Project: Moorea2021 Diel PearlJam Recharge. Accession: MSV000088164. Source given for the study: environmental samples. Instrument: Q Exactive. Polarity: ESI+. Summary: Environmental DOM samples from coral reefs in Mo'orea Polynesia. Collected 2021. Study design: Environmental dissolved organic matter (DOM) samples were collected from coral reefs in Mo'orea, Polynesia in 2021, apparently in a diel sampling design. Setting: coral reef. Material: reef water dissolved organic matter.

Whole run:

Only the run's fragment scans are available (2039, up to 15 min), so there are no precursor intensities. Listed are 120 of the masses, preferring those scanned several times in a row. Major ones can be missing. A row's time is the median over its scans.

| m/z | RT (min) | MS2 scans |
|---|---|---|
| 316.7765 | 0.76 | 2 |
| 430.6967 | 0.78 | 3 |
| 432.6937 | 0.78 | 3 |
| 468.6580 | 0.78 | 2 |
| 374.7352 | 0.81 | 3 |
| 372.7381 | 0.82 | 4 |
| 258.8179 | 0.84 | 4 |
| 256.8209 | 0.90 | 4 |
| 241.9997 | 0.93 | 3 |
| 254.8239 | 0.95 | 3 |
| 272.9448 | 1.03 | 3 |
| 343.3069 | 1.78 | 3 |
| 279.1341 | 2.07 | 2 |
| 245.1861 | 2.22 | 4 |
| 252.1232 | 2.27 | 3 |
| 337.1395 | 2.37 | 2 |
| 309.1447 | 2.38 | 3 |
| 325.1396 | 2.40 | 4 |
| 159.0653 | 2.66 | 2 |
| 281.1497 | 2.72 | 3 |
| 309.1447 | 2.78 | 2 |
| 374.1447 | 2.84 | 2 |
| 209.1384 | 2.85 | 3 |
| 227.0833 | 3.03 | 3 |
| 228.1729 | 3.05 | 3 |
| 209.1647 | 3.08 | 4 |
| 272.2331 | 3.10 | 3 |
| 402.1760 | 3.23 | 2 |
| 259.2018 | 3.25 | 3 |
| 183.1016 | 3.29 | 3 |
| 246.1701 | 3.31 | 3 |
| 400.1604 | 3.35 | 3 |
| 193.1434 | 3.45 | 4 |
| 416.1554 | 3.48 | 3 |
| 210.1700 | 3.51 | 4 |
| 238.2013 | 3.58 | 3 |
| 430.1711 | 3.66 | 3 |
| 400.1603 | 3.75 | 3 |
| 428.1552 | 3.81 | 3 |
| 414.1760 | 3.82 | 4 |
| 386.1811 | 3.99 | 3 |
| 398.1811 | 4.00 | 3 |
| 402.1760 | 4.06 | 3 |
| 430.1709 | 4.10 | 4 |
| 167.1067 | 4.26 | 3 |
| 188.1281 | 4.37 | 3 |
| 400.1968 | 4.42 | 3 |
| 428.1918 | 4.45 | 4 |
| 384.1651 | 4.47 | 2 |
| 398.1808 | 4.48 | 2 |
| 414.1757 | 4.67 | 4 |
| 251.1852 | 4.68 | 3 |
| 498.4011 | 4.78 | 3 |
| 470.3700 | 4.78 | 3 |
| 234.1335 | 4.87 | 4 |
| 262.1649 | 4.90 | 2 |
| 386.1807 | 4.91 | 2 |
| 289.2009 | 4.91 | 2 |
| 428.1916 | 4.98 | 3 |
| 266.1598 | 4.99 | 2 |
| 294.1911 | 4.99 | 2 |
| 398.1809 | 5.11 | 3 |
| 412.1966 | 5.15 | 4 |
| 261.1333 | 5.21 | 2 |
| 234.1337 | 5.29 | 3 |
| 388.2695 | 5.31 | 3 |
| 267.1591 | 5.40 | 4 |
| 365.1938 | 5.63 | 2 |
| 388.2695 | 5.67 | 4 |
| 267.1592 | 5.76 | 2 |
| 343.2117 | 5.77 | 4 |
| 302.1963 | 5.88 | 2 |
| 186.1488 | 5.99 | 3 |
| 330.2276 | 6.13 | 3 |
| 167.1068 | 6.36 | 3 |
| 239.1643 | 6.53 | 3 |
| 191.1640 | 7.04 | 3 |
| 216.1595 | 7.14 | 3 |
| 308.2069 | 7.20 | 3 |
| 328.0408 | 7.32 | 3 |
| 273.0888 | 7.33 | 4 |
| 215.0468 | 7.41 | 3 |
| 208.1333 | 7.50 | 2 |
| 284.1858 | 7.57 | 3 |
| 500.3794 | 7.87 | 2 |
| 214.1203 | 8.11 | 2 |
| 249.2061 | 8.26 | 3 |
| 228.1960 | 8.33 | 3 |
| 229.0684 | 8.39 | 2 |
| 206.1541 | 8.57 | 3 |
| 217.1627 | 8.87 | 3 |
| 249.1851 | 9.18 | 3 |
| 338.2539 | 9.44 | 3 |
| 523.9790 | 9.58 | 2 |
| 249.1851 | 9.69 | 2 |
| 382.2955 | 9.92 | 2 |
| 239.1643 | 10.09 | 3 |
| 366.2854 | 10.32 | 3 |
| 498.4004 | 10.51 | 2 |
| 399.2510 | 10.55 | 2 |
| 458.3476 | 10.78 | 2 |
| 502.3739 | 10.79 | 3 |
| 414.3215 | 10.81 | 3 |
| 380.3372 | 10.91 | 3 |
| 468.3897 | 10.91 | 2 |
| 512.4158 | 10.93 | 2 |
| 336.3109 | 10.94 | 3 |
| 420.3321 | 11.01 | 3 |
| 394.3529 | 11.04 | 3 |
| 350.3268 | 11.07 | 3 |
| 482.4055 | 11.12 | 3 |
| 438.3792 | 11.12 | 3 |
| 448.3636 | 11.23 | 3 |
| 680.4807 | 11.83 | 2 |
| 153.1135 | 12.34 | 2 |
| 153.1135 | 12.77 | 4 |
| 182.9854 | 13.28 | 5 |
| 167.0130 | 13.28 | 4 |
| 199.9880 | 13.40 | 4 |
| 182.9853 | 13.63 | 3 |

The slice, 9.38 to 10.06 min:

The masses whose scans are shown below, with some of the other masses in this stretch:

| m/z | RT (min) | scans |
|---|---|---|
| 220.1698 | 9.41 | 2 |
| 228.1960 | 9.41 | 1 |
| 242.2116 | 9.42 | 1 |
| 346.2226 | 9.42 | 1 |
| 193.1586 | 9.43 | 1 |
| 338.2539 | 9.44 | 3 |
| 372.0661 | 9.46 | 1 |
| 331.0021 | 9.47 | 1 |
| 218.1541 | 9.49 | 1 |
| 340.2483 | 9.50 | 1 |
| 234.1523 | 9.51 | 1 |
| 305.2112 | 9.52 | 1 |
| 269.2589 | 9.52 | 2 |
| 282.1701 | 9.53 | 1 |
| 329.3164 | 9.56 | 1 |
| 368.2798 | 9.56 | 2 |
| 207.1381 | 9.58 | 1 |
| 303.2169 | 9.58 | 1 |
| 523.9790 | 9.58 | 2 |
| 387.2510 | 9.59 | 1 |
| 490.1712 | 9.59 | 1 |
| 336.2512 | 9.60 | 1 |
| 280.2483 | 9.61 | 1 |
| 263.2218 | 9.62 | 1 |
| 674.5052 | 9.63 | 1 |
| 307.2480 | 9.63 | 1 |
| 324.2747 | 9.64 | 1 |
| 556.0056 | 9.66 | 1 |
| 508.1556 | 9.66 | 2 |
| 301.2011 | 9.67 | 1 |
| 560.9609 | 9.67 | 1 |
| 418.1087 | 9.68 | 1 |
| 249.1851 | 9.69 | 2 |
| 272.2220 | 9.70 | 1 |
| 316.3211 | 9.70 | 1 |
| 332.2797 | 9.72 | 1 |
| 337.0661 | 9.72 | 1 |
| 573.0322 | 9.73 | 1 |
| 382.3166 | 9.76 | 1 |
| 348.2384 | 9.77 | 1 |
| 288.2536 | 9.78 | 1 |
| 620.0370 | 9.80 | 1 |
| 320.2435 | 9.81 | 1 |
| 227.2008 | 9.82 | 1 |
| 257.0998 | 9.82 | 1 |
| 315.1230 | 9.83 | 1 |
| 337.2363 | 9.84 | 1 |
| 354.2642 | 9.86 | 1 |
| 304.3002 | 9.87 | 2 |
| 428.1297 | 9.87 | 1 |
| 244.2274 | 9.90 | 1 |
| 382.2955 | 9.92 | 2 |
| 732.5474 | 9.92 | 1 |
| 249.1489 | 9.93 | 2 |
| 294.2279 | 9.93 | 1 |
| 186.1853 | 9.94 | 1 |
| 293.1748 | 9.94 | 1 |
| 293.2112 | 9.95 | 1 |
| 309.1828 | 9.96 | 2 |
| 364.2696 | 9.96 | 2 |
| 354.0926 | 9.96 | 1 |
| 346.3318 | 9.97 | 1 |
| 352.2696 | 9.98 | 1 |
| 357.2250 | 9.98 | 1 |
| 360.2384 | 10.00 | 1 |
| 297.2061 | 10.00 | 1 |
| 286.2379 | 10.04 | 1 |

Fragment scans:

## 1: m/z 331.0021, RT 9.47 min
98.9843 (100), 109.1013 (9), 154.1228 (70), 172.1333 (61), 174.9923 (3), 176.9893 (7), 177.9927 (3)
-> By mass alone: 109.1013 C8H13+.

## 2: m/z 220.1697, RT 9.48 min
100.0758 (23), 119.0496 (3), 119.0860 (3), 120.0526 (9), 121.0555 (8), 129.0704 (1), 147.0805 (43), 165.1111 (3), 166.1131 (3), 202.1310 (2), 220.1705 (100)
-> Ion C14H22NO+, likely [M+H]+ of C14H21NO; structure open. Estimated probability 0.99. Likely class: Benzene and substituted derivatives.
Annotated peaks:
- 100.0758 C5H10NO+
- 119.0496 C8H7O+
- 119.0860 C9H11+
- 147.0805 C10H11O+ (loss of C4H11N)
- 220.1705 C14H22NO+ precursor

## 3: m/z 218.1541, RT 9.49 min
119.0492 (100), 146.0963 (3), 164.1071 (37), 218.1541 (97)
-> Ion C14H20NO+, likely [M+H]+ of C14H19NO; structure open. Estimated probability 0.98. Likely class: Benzene and substituted derivatives.
Annotated peaks:
- 119.0492 C8H7O+ (loss of C6H13N)
- 164.1071 C10H14NO+ (loss of C4H6)
- 218.1541 C14H20NO+ precursor

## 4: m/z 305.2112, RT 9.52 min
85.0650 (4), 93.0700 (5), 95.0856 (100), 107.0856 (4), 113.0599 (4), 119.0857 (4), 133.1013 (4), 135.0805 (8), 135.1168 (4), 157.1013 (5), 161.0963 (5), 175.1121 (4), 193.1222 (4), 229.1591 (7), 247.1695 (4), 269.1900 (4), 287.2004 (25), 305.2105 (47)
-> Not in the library, but it fragments like Isopetasol (CC(C)=C1CC2(C)C(=CC1=O)CCC(O)C2C) offset by +70.0419 = +C4H6O. (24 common, 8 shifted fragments) So [M+H]+ of C19H28O3. The link is tentative.
Annotated peaks:
- 93.0700 C7H9+
- 95.0856 C7H11+
- 107.0856 C8H11+
- 113.0599 C6H9O2+
- 119.0857 C9H11+
- 133.1013 C10H13+
- 135.0805 C9H11O+
- 135.1168 C10H15+
- 157.1013 C12H13+
- 161.0963 C11H13O+
- 175.1121 C12H15O+
- 193.1222 C12H17O2+
- 229.1591 C16H21O+ (loss of C3H8O2)
- 269.1900 C19H25O+ (loss of 2 H2O)
- 287.2004 C19H27O2+ (loss of H2O)
- 305.2105 C19H29O3+ precursor

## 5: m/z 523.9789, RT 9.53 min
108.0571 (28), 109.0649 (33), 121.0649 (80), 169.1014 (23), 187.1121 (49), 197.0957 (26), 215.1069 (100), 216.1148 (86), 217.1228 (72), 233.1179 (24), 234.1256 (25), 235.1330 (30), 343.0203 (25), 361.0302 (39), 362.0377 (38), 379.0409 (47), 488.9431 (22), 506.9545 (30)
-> Neutral losses: H2O + NH3 to 488.9431. Formula candidates: C16H19BrN3O8S2+ 0.60. Under C16H19BrN3O8S2+: assigned ions: 506.9545 C16H16BrN2O8S2+, 488.9431 C16H14BrN2O7S2+, 379.0409 C16H15N2O5S2+, 362.0377 C13H16NO7S2+, 235.1330 C14H19O3+, 233.1179 C14H17O3+, 217.1228 C14H17O2+, 215.1069 C14H15O2+, 187.1121 C13H15O+, 169.1014 C13H13+, 121.0649 C8H9O+, 109.0649 C7H9O+.

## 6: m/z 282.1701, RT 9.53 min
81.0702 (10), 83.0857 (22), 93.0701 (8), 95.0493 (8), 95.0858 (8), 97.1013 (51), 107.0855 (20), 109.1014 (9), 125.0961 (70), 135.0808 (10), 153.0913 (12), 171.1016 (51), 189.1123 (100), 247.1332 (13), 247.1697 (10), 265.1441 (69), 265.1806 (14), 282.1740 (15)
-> Ion C15H24NO4+, likely [M+NH4]+ of C15H20O4; structure open. Estimated probability 0.99.
Annotated peaks:
- 81.0702 C6H9+
- 83.0857 C6H11+
- 93.0701 C7H9+
- 95.0493 C6H7O+
- 95.0858 C7H11+
- 97.1013 C7H13+
- 107.0855 C8H11+
- 109.1014 C8H13+
- 125.0961 C8H13O+
- 135.0808 C9H11O+
- 153.0913 C9H13O2+
- 171.1016 C9H15O3+
- 189.1123 C9H17O4+ (loss of C6H7N)
- 247.1332 C15H19O3+ (loss of H2O + NH3)
- 265.1441 C15H21O4+ (loss of NH3)

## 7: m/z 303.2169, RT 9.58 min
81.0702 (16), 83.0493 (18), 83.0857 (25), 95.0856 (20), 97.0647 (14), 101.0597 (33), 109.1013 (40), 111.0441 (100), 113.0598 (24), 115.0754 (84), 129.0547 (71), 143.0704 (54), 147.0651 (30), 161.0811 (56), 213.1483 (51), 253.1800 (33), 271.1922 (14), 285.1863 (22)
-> Ion C16H31O5+, likely [M+H]+ of C16H30O5; structure open. Estimated probability 0.98.
Annotated peaks:
- 81.0702 C6H9+
- 83.0493 C5H7O+
- 83.0857 C6H11+
- 95.0856 C7H11+
- 97.0647 C6H9O+
- 101.0597 C5H9O2+
- 109.1013 C8H13+
- 111.0441 C6H7O2+
- 113.0598 C6H9O2+
- 115.0754 C6H11O2+
- 129.0547 C6H9O3+
- 143.0704 C7H11O3+
- 147.0651 C6H11O4+
- 161.0811 C7H13O4+
- 213.1483 C12H21O3+ (loss of C4H10O2)
- 253.1800 C15H25O3+

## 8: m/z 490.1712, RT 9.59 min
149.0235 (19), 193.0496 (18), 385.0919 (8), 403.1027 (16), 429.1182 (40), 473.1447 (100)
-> Ion C24H28NO10+, likely [M+NH4]+ of C24H24O10; structure open. Estimated probability 0.98. Likely class: Carboxylic acids and derivatives.
Candidates for C24H24O10 [M+NH4]+, with the chance of each:
- O=C1OCCOCCOC(=O)c2ccc(cc2)C(=O)OCCOCCOC(=O)c2ccc1cc2 (0.22)
- O=C1OCCOCCOC(=O)c2cccc(c2)C(=O)OCCOCCOC(=O)c2cccc1c2 (0.13)
- O=C1OCCOCCOC(=O)c2ccccc2C(=O)OCCOCCOC(=O)c2ccccc21 (0.05)
- not listed (0.60)
Annotated peaks:
- 149.0235 C8H5O3+
- 193.0496 C10H9O4+
- 385.0919 C20H17O8+
- 403.1027 C20H19O9+ (loss of C4H9NO)
- 429.1182 C22H21O9+ (loss of C2H7NO)
- 473.1447 C24H25O10+ (loss of NH3)

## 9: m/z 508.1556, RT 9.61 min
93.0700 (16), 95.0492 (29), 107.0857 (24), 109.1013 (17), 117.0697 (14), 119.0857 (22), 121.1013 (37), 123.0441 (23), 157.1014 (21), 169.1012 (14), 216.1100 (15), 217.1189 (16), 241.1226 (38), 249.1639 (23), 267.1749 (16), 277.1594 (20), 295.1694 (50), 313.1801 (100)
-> By mass alone: 169.1012 C13H13+, 157.1014 C12H13+, 123.0441 C7H7O2+, 121.1013 C9H13+, 119.0857 C9H11+, 117.0697 C9H9+, 109.1013 C8H13+, 107.0857 C8H11+, 95.0492 C6H7O+, 93.0700 C7H9+.

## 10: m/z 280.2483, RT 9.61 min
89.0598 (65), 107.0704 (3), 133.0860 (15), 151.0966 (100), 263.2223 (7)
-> Ion C14H34NO4+, likely [M+NH4]+ of C14H30O4; structure open. Estimated probability 0.99. Likely class: Organooxygen compounds.
Candidates for C14H30O4 [M+NH4]+, with the chance of each:
- 2-[2-(2-octoxyethoxy)ethoxy]ethanol, CCCCCCCCOCCOCCOCCO (0.43)
- not listed (0.57)
Annotated peaks:
- 151.0966 C6H15O4+
- 263.2223 C14H31O4+ (loss of NH3)

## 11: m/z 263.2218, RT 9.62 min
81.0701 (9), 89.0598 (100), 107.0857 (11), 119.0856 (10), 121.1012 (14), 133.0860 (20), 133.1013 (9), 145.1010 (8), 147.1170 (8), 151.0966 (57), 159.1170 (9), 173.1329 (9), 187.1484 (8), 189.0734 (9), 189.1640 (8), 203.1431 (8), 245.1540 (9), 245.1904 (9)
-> Appears at about the same time as scan 10, and the two masses fit one molecule, C14H30O4, as [M+NH4]+ there and [M+H]+ here. The ion is then C14H31O4+.
Candidates for C14H30O4 [M+H]+, with the chance of each:
- 2-[2-(2-octoxyethoxy)ethoxy]ethanol, CCCCCCCCOCCOCCOCCO (0.14)
- not listed (0.86)
Annotated peaks:
- 81.0701 C6H9+
- 107.0857 C8H11+
- 119.0856 C9H11+
- 121.1012 C9H13+
- 133.1013 C10H13+
- 147.1170 C11H15+
- 151.0966 C6H15O4+

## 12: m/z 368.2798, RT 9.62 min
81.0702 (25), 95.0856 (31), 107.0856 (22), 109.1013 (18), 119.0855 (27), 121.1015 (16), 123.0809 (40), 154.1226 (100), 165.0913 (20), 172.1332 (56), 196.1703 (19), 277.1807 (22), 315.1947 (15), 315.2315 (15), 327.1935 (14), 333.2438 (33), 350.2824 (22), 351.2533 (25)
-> Composition C21H38NO4+; not identified further. Estimated probability 1.00.
Annotated peaks:
- 81.0702 C6H9+
- 95.0856 C7H11+
- 107.0856 C8H11+
- 109.1013 C8H13+
- 119.0855 C9H11+
- 121.1015 C9H13+
- 123.0809 C8H11O+
- 154.1226 C9H16NO+
- 165.0913 C10H13O2+
- 172.1332 C9H18NO2+
- 196.1703 C12H22NO+
- 315.2315 C21H31O2+ (loss of 2 H2O + NH3)
- 333.2438 C21H33O3+ (loss of H2O + NH3)
- 351.2533 C21H35O4+ (loss of NH3)

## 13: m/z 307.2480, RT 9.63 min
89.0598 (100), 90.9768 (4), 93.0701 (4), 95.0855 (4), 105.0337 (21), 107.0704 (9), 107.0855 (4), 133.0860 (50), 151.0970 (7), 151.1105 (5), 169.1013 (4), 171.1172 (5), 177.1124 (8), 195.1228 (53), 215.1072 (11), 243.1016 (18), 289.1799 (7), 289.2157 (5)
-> Ion C16H35O5+, likely [M+H]+ of C16H34O5; structure open. Estimated probability 0.98. Likely class: Organooxygen compounds.
Candidates for C16H34O5 [M+H]+, with the chance of each:
- CCCCCCCCOCCOCCOCCOCCO (0.28)
- not listed (0.72)
Annotated peaks:
- 89.0598 C4H9O2+
- 95.0855 C7H11+
- 107.0704 C4H11O3+
- 133.0860 C6H13O3+
- 151.0970 C6H15O4+
- 177.1124 C8H17O4+
- 195.1228 C8H19O5+

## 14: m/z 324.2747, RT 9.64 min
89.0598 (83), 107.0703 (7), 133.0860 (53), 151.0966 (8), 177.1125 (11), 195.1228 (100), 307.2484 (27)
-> Comes out with scan 13, and the two masses fit one molecule, C16H34O5, as [M+H]+ there and [M+NH4]+ here. Likely CCCCCCCCOCCOCCOCCOCCO (C16H34O5, [M+NH4]+). Estimated probability 0.72. Likely class: Organooxygen compounds.
Candidates for C16H34O5 [M+NH4]+, with the chance of each:
- CCCCCCCCOCCOCCOCCOCCO (0.72)
- not listed (0.28)
Annotated peaks:
- 89.0598 C4H9O2+ (piece *CCOCCO)
- 107.0703 C4H11O3+ (piece *OCCOCCO)
- 133.0860 C6H13O3+ (piece *CCOCCOCCO)
- 151.0966 C6H15O4+ (piece *OCCOCCOCCO)
- 177.1125 C8H17O4+ (piece *CCOCCOCCOCCO)
- 195.1228 C8H19O5+ (piece *OCCOCCOCCOCCO)
- 307.2484 C16H35O5+ (loss of NH3)

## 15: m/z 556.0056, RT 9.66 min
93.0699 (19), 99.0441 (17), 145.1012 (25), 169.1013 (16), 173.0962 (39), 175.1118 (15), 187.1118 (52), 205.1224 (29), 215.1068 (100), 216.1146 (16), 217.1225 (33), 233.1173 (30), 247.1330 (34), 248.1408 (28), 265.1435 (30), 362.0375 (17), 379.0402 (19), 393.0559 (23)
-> By mass alone: 169.1013 C13H13+, 145.1012 C11H13+, 99.0441 C5H7O2+, 93.0699 C7H9+.

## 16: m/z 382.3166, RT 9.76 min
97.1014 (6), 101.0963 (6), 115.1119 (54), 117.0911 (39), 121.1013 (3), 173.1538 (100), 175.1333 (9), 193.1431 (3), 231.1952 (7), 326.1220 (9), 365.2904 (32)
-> Ion C19H44NO6+, likely [M+NH4]+ of C19H40O6; structure open. Estimated probability 0.96. Likely class: Organooxygen compounds.
Candidates for C19H40O6 [M+NH4]+, with the chance of each:
- 5,8,11,14-tetramethyl-4,7,10,13,16-pentaoxaicosan-2-ol, CCCCOCC(C)OCC(C)OCC(C)OCC(C)OCC(C)O (0.47)
- CCCCOC(C)COC(C)COC(C)COC(C)COC(C)CO (0.11)
- CC(C)COC(C)COC(C)COC(C)COC(C)COC(C)CO (0.09)
- not listed (0.33)
Annotated peaks:
- 97.1014 C7H13+
- 101.0963 C6H13O+
- 115.1119 C7H15O+
- 117.0911 C6H13O2+
- 173.1538 C10H21O2+
- 175.1333 C9H19O3+
- 365.2904 C19H41O6+ (loss of NH3)

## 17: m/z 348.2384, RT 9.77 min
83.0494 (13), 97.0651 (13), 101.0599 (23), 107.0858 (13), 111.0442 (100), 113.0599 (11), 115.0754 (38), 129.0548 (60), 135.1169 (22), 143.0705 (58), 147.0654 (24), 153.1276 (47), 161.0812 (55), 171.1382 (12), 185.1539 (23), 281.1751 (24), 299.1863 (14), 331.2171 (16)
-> Ion C17H34NO6+, likely [M+NH4]+ of C17H30O6; structure open. Estimated probability 0.99. Likely class: Fatty Acyls.
Annotated peaks:
- 83.0494 C5H7O+
- 97.0651 C6H9O+
- 101.0599 C5H9O2+
- 107.0858 C8H11+
- 111.0442 C6H7O2+
- 113.0599 C6H9O2+
- 115.0754 C6H11O2+
- 129.0548 C6H9O3+
- 135.1169 C10H15+
- 143.0705 C7H11O3+
- 147.0654 C6H11O4+
- 153.1276 C10H17O+
- 161.0812 C7H13O4+
- 171.1382 C10H19O2+
- 185.1539 C11H21O2+
- 281.1751 C16H25O4+
- 299.1863 C16H27O5+

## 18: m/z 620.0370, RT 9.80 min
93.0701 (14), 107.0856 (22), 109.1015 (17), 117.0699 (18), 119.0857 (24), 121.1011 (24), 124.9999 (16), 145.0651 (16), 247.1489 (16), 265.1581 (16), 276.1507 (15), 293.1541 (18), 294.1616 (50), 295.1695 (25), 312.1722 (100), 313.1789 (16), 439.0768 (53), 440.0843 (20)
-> By mass alone: 121.1011 C9H13+, 119.0857 C9H11+, 117.0699 C9H9+, 109.1015 C8H13+, 107.0856 C8H11+, 93.0701 C7H9+.

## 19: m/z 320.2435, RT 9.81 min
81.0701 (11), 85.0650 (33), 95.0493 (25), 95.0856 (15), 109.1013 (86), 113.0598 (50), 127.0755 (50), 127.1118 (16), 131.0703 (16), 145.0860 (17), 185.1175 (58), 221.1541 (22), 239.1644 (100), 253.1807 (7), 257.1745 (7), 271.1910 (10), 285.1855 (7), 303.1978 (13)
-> Ion C16H34NO5+, likely [M+NH4]+ of C16H30O5; structure open. Estimated probability 0.91.
Annotated peaks:
- 81.0701 C6H9+
- 85.0650 C5H9O+
- 95.0493 C6H7O+
- 95.0856 C7H11+
- 109.1013 C8H13+
- 113.0598 C6H9O2+
- 127.0755 C7H11O2+
- 127.1118 C8H15O+
- 131.0703 C6H11O3+
- 145.0860 C7H13O3+
- 221.1541 C14H21O2+
- 239.1644 C14H23O3+
- 253.1807 C15H25O3+
- 257.1745 C14H25O4+
- 271.1910 C15H27O4+

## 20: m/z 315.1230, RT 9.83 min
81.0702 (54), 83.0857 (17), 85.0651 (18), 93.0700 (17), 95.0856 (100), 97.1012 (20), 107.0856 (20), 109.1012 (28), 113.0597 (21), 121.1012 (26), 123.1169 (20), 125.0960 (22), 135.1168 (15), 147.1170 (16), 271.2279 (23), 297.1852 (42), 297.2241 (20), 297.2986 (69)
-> Best ion formula, uncertain: C18H19O5+. Estimated probability 0.80.
Annotated peaks:
- 81.0702 C6H9+
- 83.0857 C6H11+
- 85.0651 C5H9O+
- 93.0700 C7H9+
- 95.0856 C7H11+
- 97.1012 C7H13+
- 107.0856 C8H11+
- 109.1012 C8H13+
- 113.0597 C6H9O2+
- 121.1012 C9H13+
- 125.0960 C8H13O+
- 135.1168 C10H15+
- 147.1170 C11H15+

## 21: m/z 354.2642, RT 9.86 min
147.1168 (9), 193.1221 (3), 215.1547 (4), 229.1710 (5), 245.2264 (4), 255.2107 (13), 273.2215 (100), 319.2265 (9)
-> Ion C20H36NO4+, likely [M+NH4]+ of C20H32O4; structure open. Estimated probability 0.97. Likely class: Prenol lipids.
Annotated peaks:
- 147.1168 C11H15+
- 255.2107 C19H27+
- 273.2215 C19H29O+
- 319.2265 C20H31O3+ (loss of H2O + NH3)

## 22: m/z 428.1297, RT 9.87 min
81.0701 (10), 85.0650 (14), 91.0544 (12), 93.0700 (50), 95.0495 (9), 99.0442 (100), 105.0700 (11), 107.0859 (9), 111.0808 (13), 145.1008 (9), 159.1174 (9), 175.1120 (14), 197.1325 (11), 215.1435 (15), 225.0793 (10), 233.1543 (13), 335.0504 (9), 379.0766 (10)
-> Formula candidates: C17H22N3O10+ 0.76; C26H19FNO4+ 0.18. Top candidate: [M+H]+ of C17H21N3O10. Under C17H22N3O10+: assigned product ions: 379.0766 C16H15N2O9+, 335.0504 C14H11N2O8+, 233.1543 C15H21O2+, 215.1435 C15H19O+, 197.1325 C15H17+, 175.1120 C12H15O+, 159.1174 C12H15+, 145.1008 C11H13+, 111.0808 C7H11O+, 107.0859 C8H11+, 105.0700 C8H9+, 99.0442 C5H7O2+, 95.0495 C6H7O+, 93.0700 C7H9+, 91.0544 C7H7+, 85.0650 C5H9O+, 81.0701 C6H9+.

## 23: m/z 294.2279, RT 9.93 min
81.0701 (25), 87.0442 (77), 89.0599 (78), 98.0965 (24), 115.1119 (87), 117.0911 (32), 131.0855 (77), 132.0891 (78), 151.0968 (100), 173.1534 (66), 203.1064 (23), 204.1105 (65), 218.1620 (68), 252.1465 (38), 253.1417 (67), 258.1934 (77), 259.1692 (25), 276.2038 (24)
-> Composition C14H32NO5+; not identified further. A better scan would help confirm this. Estimated probability 0.97.
Annotated peaks:
- 81.0701 C6H9+
- 87.0442 C4H7O2+
- 89.0599 C4H9O2+
- 115.1119 C7H15O+
- 117.0911 C6H13O2+
- 131.0855 C10H11+
- 151.0968 C6H15O4+
- 173.1534 C10H21O2+

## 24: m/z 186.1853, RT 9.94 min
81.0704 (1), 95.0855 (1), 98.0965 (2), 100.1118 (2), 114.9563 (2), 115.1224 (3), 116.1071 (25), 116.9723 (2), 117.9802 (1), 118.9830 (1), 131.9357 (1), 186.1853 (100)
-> Ion C11H24NO+, likely [M+H]+ of C11H23NO; structure open. Estimated probability 0.99.
Candidates for C11H23NO [M+H]+, with the chance of each:
- 4-methyl-N-(2-methylbutyl)pentanamide, CCC(C)CNC(=O)CCC(C)C (0.11)
- not listed (0.89)
Annotated peaks:
- 81.0704 C6H9+
- 95.0855 C7H11+
- 98.0965 C6H12N+ (loss of C5H12O)
- 100.1118 C6H14N+ (loss of C5H10O)
- 116.1071 C6H14NO+ (loss of C5H10)
- 186.1853 C11H24NO+ precursor

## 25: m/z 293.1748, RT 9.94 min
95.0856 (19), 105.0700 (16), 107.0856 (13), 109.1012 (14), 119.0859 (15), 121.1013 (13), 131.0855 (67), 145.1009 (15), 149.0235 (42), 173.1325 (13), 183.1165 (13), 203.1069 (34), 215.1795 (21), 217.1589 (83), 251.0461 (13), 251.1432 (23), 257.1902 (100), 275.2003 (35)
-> Ion C17H25O4+, likely [M+H]+ of C17H24O4; structure open. Estimated probability 0.94.
Annotated peaks:
- 95.0856 C7H11+
- 105.0700 C8H9+
- 107.0856 C8H11+
- 109.1012 C8H13+
- 119.0859 C9H11+
- 121.1013 C9H13+
- 131.0855 C10H11+
- 145.1009 C11H13+
- 149.0235 C8H5O3+
- 173.1325 C13H17+
- 183.1165 C14H15+
- 203.1069 C13H15O2+ (loss of C4H10O2)
- 215.1795 C16H23+ (loss of CH2O4)
- 217.1589 C15H21O+ (loss of C2H4O3)

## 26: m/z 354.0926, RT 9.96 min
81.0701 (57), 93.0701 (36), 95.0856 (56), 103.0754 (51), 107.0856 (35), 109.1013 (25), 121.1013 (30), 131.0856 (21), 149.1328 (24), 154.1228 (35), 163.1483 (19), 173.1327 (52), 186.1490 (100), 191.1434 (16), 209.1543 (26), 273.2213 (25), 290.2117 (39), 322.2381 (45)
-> By mass alone: 149.1328 C11H17+, 131.0856 C10H11+, 121.1013 C9H13+, 109.1013 C8H13+, 107.0856 C8H11+, 103.0754 C5H11O2+, 95.0856 C7H11+, 93.0701 C7H9+, 81.0701 C6H9+. Formula candidates: C17H21ClNO3S+ 0.29.

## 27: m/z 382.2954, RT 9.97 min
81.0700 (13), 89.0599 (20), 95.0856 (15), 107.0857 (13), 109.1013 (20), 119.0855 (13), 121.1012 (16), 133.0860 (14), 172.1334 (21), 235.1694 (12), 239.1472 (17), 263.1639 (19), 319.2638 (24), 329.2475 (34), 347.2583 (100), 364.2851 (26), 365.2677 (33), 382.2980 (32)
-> Composition C22H40NO4+; not identified further. Estimated probability 0.99.
Annotated peaks:
- 81.0700 C6H9+
- 95.0856 C7H11+
- 107.0857 C8H11+
- 109.1013 C8H13+
- 119.0855 C9H11+
- 121.1012 C9H13+
- 172.1334 C9H18NO2+
- 235.1694 C15H23O2+
- 319.2638 C21H35O2+ (loss of CH5NO2)
- 329.2475 C22H33O2+ (loss of 2 H2O + NH3)
- 347.2583 C22H35O3+ (loss of H2O + NH3)
- 364.2851 C22H38NO3+ (loss of H2O)
- 382.2980 C22H40NO4+ precursor

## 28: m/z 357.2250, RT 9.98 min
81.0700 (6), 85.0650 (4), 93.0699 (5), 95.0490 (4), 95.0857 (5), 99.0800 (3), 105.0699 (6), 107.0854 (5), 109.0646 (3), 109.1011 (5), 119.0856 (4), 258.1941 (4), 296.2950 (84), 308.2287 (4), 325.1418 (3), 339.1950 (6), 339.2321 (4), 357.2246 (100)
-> By mass alone: 109.1011 C8H13+, 107.0854 C8H11+, 105.0699 C8H9+, 95.0857 C7H11+, 93.0699 C7H9+, 81.0700 C6H9+.

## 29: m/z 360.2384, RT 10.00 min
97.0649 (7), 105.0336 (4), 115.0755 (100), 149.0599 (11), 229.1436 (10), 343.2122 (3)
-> Best ion formula, uncertain: C18H34NO6+. Estimated probability 0.86.
Annotated peaks:
- 97.0649 C6H9O+
- 105.0336 C7H5O+
- 115.0755 C6H11O2+
- 149.0599 C9H9O2+
- 229.1436 C12H21O4+

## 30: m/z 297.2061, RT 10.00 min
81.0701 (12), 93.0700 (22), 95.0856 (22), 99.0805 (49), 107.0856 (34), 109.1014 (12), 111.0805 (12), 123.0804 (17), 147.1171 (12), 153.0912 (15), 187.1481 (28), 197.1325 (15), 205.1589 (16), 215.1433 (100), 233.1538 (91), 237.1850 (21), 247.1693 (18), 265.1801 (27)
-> Composition C17H29O4+; not identified further. Estimated probability 0.99.
Annotated peaks:
- 81.0701 C6H9+
- 93.0700 C7H9+
- 95.0856 C7H11+
- 99.0805 C6H11O+
- 107.0856 C8H11+
- 109.1014 C8H13+
- 111.0805 C7H11O+
- 123.0804 C8H11O+
- 147.1171 C11H15+
- 153.0912 C9H13O2+
- 187.1481 C14H19+
- 197.1325 C15H17+
- 205.1589 C14H21O+ (loss of C3H8O3)
- 215.1433 C15H19O+
- 233.1538 C15H21O2+
- 237.1850 C15H25O2+ (loss of C2H4O2)
- 247.1693 C16H23O2+
- 265.1801 C16H25O3+ (loss of CH4O)

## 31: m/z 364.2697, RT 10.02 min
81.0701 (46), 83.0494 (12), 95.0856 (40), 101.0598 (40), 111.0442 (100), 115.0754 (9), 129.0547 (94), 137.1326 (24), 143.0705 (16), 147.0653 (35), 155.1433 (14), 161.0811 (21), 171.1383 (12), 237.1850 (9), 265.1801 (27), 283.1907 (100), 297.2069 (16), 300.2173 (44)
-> Composition C18H38NO6+; not identified further. Estimated probability 0.98. Likely class: Fatty Acyls.
Annotated peaks:
- 81.0701 C6H9+
- 83.0494 C5H7O+
- 95.0856 C7H11+
- 101.0598 C5H9O2+
- 111.0442 C6H7O2+
- 115.0754 C6H11O2+
- 129.0547 C6H9O3+
- 137.1326 C10H17+
- 143.0705 C7H11O3+
- 147.0653 C6H11O4+
- 155.1433 C10H19O+
- 161.0811 C7H13O4+
- 171.1383 C10H19O2+
- 237.1850 C15H25O2+
- 265.1801 C16H25O3+
- 283.1907 C16H27O4+
- 297.2069 C17H29O4+
- 300.2173 C16H30NO4+

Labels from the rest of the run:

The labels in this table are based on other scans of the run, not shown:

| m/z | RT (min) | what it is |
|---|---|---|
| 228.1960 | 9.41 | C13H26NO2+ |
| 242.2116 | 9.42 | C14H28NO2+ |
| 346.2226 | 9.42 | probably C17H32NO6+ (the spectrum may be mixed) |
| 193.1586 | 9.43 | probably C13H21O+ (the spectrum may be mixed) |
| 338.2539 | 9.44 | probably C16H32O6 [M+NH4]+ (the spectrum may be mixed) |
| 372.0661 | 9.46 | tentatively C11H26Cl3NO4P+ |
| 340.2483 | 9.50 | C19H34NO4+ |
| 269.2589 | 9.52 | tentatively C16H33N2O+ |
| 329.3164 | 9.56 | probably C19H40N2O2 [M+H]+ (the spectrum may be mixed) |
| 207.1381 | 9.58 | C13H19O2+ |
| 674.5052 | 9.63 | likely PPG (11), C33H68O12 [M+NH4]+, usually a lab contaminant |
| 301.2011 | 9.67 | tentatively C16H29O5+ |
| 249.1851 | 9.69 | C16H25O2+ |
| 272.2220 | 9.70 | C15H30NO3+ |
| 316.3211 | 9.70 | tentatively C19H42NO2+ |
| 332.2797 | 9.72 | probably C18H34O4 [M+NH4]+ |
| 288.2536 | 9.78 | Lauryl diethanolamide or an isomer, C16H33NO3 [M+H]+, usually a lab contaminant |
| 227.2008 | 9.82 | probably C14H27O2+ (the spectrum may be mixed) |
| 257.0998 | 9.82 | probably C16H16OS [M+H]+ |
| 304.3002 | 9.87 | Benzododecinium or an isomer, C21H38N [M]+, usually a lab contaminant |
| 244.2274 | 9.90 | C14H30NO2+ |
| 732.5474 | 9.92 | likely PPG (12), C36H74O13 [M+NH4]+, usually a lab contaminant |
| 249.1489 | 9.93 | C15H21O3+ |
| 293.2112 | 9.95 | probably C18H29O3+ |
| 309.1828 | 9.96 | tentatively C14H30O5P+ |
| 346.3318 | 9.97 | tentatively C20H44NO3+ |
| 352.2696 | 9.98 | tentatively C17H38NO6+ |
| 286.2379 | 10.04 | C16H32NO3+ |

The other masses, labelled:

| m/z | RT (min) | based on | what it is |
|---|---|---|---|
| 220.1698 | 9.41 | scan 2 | probably C14H21NO [M+H]+ |
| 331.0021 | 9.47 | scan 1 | unknown |
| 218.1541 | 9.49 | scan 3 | probably C14H19NO [M+H]+ |
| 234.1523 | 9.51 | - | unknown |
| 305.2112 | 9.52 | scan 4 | probably C19H28O3 [M+H]+ |
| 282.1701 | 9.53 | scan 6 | probably C15H20O4 [M+NH4]+ |
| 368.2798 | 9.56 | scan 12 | C21H38NO4+ |
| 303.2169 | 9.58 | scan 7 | probably C16H30O5 [M+H]+ |
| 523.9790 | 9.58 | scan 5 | unknown |
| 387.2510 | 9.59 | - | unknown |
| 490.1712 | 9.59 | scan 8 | probably C24H24O10 [M+NH4]+ |
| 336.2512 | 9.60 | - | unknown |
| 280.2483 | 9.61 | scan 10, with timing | probably [M+NH4]+ of the molecule that gives 263.2218 (C14H30O4) |
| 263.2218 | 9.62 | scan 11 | probably C14H30O4 [M+H]+ |
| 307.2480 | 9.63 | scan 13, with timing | probably [M+H]+ of the molecule that gives 324.2747 (likely CCCCCCCCOCCOCCOCCOCCO), usually a lab contaminant |
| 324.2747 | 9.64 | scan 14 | likely CCCCCCCCOCCOCCOCCOCCO, C16H34O5 [M+NH4]+, usually a lab contaminant |
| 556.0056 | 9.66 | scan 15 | unknown |
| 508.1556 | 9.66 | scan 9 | unknown |
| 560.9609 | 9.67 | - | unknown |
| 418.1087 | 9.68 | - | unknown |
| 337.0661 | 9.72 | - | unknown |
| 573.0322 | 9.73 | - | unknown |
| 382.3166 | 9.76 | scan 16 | probably C19H40O6 [M+NH4]+ |
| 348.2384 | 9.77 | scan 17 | probably C17H30O6 [M+NH4]+ |
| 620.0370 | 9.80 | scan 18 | unknown |
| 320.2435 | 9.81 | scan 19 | probably C16H30O5 [M+NH4]+ |
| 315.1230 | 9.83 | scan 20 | tentatively C18H19O5+ |
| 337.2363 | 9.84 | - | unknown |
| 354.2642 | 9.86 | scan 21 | probably C20H32O4 [M+NH4]+ |
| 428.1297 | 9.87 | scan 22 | unknown |
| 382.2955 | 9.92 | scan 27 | C22H40NO4+ |
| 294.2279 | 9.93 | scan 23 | probably C14H32NO5+ |
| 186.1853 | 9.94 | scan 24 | probably C11H23NO [M+H]+ |
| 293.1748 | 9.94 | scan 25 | probably C17H24O4 [M+H]+ |
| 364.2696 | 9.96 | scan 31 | C18H38NO6+ |
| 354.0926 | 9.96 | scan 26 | unknown |
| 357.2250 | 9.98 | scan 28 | unknown |
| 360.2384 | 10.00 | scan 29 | tentatively C18H34NO6+ |
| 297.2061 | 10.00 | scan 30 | C17H29O4+ |

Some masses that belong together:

- At 9.62 min, 2 masses probably come from one molecule, C14H30O4: 263.2218 [M+H]+ and 280.2483 [M+NH4]+.
- At 9.64 min, 2 masses probably come from one molecule, likely CCCCCCCCOCCOCCOCCOCCO (C16H34O5), usually a lab contaminant: 324.2747 [M+NH4]+ and 307.2480 [M+H]+.